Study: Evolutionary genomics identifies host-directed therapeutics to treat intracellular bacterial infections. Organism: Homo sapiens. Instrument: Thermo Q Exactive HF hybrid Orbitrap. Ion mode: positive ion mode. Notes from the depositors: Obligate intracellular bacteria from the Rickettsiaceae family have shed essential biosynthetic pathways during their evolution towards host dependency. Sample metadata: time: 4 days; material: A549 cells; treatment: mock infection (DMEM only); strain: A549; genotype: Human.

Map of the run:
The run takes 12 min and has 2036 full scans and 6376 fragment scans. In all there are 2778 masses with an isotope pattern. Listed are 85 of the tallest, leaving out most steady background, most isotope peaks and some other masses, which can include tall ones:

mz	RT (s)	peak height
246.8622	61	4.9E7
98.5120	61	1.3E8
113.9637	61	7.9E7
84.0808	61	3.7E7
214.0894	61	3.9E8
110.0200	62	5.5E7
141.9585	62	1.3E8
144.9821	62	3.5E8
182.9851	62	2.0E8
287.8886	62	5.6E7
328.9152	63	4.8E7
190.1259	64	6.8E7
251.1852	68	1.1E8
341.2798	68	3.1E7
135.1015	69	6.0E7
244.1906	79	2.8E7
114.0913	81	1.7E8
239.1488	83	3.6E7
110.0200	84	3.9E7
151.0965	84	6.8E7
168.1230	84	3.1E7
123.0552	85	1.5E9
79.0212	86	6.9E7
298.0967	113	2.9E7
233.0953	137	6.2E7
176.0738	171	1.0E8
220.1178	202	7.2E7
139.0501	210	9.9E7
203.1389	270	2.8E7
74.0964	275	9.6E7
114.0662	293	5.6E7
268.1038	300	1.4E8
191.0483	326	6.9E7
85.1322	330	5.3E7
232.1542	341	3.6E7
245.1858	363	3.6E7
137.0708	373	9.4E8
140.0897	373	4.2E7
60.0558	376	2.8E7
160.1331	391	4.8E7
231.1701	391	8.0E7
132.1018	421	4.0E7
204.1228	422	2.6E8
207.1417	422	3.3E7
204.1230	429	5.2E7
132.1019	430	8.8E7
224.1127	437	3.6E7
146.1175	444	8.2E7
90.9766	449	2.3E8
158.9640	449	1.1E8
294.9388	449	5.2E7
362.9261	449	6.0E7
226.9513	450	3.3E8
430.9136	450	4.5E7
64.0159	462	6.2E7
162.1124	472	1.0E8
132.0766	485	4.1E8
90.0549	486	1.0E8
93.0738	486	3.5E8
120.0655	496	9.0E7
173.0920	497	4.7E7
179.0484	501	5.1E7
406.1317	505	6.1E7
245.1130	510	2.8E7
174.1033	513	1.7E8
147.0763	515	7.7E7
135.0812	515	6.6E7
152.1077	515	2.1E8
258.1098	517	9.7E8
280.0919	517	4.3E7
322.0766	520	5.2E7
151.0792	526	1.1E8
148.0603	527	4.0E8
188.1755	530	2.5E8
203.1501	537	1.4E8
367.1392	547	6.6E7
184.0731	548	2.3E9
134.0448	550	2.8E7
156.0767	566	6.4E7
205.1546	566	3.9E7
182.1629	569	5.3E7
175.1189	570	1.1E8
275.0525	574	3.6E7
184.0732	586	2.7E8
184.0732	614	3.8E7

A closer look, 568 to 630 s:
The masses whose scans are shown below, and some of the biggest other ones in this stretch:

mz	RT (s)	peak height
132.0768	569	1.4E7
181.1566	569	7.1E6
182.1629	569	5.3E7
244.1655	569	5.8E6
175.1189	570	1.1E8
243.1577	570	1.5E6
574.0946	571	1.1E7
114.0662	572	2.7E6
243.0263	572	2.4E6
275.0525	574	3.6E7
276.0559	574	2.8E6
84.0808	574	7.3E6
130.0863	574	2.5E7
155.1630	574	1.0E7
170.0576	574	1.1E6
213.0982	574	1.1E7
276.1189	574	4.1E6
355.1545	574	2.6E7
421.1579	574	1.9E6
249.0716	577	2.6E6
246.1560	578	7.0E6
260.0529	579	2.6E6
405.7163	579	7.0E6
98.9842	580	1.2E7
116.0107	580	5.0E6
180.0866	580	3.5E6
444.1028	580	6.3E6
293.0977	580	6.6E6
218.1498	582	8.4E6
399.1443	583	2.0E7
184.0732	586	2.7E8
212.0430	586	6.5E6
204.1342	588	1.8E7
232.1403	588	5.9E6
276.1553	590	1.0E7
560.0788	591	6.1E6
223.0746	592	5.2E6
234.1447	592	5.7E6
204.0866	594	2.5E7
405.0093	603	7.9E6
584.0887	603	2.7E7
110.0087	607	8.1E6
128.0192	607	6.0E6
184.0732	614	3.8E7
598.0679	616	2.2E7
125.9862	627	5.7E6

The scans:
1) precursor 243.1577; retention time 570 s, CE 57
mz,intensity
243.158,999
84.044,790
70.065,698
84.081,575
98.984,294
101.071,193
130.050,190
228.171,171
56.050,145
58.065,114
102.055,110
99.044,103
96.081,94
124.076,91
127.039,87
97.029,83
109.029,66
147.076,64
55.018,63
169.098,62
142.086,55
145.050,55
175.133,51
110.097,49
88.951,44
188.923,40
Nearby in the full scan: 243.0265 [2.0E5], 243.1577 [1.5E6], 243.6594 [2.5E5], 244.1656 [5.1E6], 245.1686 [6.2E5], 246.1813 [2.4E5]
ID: By mass alone: 99.044 C5H7O2+, 84.081 C5H10N+, 70.065 C4H8N+, 58.065 C3H8N+, 56.050 C3H6N+. Possible markers: 84.081 (lysine or pipecolate immonium), 70.065 (proline immonium).

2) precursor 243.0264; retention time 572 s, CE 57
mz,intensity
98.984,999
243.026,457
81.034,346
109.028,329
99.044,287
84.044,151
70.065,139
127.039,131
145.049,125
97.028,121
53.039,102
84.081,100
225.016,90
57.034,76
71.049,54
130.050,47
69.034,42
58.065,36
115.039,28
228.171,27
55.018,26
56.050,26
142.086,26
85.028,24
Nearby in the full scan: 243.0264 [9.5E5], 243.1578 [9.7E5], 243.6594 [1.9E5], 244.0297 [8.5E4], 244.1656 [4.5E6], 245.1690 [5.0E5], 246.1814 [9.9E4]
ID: By mass alone: 145.049 C6H9O4+, 109.028 C6H5O2+, 99.044 C5H7O2+, 84.044 C4H6NO+, 81.034 C5H5O+. Possible markers: 84.044 (glutamate or glutamine fragment). The spectrum may be mixed.

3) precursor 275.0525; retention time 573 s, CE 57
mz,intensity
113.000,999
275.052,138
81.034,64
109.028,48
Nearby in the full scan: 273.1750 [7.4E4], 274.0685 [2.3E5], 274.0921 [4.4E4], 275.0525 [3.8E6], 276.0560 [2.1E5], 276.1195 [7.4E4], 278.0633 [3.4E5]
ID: Fragments: 113.000 CH6O4P+, 81.034 C5H5O+. [M+H]+ of C7H15O9P; best candidate, uncertain: COP(=O)(O)OC1C(O)C(O)C(O)C(O)C1O. Confidence 0.66.
Chance of each structure for C7H15O9P [M+H]+: COP(=O)(O)OC1C(O)C(O)C(O)C(O)C1O 66%; something else 34%

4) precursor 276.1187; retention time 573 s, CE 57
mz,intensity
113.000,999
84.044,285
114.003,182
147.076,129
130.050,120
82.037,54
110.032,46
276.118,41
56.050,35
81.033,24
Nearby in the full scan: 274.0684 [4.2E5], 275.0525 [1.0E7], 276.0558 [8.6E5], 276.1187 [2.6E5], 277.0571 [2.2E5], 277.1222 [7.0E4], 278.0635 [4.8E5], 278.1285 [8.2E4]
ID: The ion is C10H18N3O6+. Much of the strong signal is not assigned to this ion. The spectrum may be mixed.

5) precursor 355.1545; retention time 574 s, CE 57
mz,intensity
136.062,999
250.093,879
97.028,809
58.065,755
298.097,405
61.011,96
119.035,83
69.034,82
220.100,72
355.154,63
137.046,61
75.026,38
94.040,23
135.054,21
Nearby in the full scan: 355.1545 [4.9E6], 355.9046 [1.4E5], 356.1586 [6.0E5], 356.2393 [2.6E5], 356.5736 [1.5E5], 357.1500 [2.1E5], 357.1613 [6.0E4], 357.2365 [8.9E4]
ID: [M]+ of C14H23N6O3S, probably S-Adenosylmethioninamine, C[S+](CCCN)CC1OC(n2cnc3c(N)ncnc32)C(O)C1O. Confidence 0.81. Class: 5'-deoxyribonucleosides.
Chance of each structure for C14H23N6O3S [M]+: S-Adenosylmethioninamine, C[S+](CCCN)CC1OC(n2cnc3c(N)ncnc32)C(O)C1O 81%; something else 19%

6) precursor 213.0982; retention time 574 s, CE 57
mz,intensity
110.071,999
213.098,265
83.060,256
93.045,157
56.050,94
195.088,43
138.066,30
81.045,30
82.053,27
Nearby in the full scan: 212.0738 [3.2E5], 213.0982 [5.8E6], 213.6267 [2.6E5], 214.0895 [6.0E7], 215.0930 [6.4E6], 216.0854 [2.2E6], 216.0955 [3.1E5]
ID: Peaks explained: 110.071 C5H8N3+, 93.045 C5H5N2+, 83.060 C4H7N2+. [M+H]+ of C8H12N4O3; probably Histidylglycine, NC(Cc1c[nH]cn1)C(=O)NCC(=O)O or a near isomer. Confidence 0.71. Class: Carboxylic acids and derivatives.

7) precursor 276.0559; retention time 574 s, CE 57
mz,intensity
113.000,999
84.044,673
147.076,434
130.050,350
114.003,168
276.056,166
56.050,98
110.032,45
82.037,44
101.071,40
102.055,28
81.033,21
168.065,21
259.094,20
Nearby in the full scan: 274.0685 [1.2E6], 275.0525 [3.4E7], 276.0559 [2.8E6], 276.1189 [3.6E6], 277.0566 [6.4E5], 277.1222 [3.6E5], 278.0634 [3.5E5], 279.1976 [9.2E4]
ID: The ion is C7H16O9P+. What was isolated is the M+1 isotope of that ion. The spectrum may be mixed.

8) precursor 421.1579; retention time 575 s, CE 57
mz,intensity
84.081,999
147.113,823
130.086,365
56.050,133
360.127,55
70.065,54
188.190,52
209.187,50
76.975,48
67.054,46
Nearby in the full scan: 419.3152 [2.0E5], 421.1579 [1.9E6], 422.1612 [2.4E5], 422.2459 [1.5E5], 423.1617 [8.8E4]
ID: Ranked ion formulas (unconfirmed): C24H25N2O3S+, score 0.54; C18H26N2NaO8+, score 0.13. The first would be C24H24N2O3S as [M+H]+. If C24H25N2O3S+: peaks explained: 147.113 C6H15N2O2+, 130.086 C6H12NO2+, 84.081 C5H10N+.

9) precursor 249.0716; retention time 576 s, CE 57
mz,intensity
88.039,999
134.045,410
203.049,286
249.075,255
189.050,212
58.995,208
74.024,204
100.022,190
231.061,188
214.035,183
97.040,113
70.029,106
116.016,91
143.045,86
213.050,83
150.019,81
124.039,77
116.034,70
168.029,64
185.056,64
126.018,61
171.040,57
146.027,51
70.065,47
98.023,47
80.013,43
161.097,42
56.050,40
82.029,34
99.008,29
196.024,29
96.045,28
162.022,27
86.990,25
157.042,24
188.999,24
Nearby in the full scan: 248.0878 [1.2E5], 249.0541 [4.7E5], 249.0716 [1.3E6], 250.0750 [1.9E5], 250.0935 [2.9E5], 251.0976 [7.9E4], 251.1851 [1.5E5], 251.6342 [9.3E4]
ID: Fragments: 231.061 C8H11N2O6+, 214.035 C8H8NO6+, 189.050 C6H9N2O5+, 134.045 C4H8NO4+, 88.039 C3H6NO2+, 74.024 C2H4NO2+. [M+H]+ of C8H12N2O7; a weak lead is Aspartyl-Aspartate, NC(CC(=O)O)C(=O)NC(CC(=O)O)C(=O)O or something close to it. Confidence 0.58. Class: Carboxylic acids and derivatives.

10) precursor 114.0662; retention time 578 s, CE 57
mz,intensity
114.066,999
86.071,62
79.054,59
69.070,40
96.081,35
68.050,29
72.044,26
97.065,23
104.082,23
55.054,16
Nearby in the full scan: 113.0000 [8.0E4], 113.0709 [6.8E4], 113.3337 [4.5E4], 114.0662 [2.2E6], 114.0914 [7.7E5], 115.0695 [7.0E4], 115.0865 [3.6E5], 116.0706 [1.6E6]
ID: [M+H]+ of C4H7N3O; a weak lead is Creatinine, CN1CC(=O)NC1=N or something close to it.

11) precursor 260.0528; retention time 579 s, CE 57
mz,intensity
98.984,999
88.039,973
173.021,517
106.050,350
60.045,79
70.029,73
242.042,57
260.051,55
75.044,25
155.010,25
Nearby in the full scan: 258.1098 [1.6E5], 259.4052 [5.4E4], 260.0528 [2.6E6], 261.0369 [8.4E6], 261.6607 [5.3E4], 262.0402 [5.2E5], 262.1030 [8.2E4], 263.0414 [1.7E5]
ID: Assigned ions: 98.984 H4O4P+, 88.039 C3H6NO2+. [M+H]+ of C6H14NO8P, probably glycero-3-phosphoserine, NC(COP(=O)(O)OCC(O)CO)C(=O)O. Confidence 0.75. Class: Glycerophospholipids.
Chance of each structure for C6H14NO8P [M+H]+: glycero-3-phosphoserine, NC(COP(=O)(O)OCC(O)CO)C(=O)O 75%; NC(COP(=O)(O)OC(CO)CO)C(=O)O 5%; something else 20%

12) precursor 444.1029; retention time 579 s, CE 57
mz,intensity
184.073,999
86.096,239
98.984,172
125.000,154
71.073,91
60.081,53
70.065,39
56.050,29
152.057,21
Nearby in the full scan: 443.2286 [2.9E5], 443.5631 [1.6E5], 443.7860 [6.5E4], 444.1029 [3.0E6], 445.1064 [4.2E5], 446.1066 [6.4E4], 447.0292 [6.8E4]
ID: Ranked ion formulas (unconfirmed): C11H28NO13P2+, score 0.53. The first would be C11H27NO13P2 as [M+H]+. If C11H28NO13P2+: assigned ions: 184.073 C5H15NO4P+, 125.000 C2H6O4P+, 98.984 H4O4P+, 86.096 C5H12N+.

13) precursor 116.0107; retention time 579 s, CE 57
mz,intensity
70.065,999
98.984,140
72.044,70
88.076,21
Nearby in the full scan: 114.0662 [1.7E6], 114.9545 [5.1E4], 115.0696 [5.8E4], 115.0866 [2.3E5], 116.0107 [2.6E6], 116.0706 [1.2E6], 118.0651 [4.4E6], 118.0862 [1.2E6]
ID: Losses from the precursor: NH3 to 98.984.

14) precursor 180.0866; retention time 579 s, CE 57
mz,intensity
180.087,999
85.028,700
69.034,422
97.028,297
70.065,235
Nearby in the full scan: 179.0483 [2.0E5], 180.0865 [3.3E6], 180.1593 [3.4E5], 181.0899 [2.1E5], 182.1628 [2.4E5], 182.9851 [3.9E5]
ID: The ion is C6H14NO5+. Confidence 1.00.

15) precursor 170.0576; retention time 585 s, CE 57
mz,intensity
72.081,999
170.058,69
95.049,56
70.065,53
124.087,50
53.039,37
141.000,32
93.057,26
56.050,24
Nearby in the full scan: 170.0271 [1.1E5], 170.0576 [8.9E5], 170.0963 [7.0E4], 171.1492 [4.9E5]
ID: [M+H]+ of C4H12NO4P, probably Demanyl phosphate, CN(C)CCOP(=O)(O)O. Confidence 0.79. Class: Organic phosphoric acids and derivatives.
Chance of each structure for C4H12NO4P [M+H]+: Demanyl phosphate, CN(C)CCOP(=O)(O)O 79%; something else 21%

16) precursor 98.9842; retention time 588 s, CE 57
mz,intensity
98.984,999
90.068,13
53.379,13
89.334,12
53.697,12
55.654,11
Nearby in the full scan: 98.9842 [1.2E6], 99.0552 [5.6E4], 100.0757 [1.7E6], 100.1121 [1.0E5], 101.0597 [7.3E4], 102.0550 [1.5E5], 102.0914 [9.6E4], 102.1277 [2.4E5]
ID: The ion is H4O4P+. Possibly formed in the source.

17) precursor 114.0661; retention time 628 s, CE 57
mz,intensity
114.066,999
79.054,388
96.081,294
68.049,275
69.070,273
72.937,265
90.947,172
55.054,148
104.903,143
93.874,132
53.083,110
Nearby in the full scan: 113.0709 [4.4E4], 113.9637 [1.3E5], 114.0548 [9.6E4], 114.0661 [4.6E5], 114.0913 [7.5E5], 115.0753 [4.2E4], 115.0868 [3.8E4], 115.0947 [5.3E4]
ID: The ion is C4H8N3O+. The spectrum may be mixed.

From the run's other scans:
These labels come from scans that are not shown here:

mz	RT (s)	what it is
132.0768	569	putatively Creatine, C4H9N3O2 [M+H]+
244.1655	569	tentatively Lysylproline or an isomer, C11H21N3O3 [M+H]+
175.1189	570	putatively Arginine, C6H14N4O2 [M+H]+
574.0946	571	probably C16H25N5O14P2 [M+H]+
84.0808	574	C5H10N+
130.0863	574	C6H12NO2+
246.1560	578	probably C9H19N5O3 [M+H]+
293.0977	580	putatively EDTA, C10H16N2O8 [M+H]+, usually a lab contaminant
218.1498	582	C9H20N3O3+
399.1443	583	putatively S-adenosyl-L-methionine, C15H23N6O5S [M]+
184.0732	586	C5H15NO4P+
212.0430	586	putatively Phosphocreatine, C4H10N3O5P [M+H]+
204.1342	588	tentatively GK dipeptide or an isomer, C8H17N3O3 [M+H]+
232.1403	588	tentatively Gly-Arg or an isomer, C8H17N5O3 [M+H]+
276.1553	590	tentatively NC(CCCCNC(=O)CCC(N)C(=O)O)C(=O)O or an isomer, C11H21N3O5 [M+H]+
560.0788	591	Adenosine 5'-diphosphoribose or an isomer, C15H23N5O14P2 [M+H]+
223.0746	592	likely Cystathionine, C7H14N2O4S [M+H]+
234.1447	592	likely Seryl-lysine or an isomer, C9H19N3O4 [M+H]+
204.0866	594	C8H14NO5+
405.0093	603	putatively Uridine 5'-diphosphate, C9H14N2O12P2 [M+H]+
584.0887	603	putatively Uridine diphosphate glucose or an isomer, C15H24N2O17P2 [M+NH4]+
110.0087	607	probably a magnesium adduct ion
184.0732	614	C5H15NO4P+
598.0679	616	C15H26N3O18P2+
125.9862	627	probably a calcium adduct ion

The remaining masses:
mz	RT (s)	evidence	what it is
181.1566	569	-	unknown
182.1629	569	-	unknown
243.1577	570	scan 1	unknown
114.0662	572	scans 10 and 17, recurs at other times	tentatively Creatinine or an isomer, C4H7N3O [M+H]+ (perhaps background, or a peak's tail)
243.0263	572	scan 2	unknown
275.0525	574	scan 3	tentatively COP(=O)(O)OC1C(O)C(O)C(O)C(O)C1O, C7H15O9P [M+H]+
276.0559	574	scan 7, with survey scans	probably an isotope peak of 275.0525
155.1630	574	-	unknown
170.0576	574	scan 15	likely Demanyl phosphate, C4H12NO4P [M+H]+
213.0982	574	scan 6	likely Histidylglycine or an isomer, C8H12N4O3 [M+H]+
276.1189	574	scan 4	probably C10H18N3O6+ (the spectrum may be mixed)
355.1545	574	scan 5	likely S-Adenosylmethioninamine, C14H23N6O3S [M]+
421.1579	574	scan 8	unknown
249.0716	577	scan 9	tentatively Aspartyl-Aspartate or an isomer, C8H12N2O7 [M+H]+
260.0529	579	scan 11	likely glycero-3-phosphoserine, C6H14NO8P [M+H]+
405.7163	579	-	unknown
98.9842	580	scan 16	probably H4O4P+
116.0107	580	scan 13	unknown
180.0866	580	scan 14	C6H14NO5+
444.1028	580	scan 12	unknown
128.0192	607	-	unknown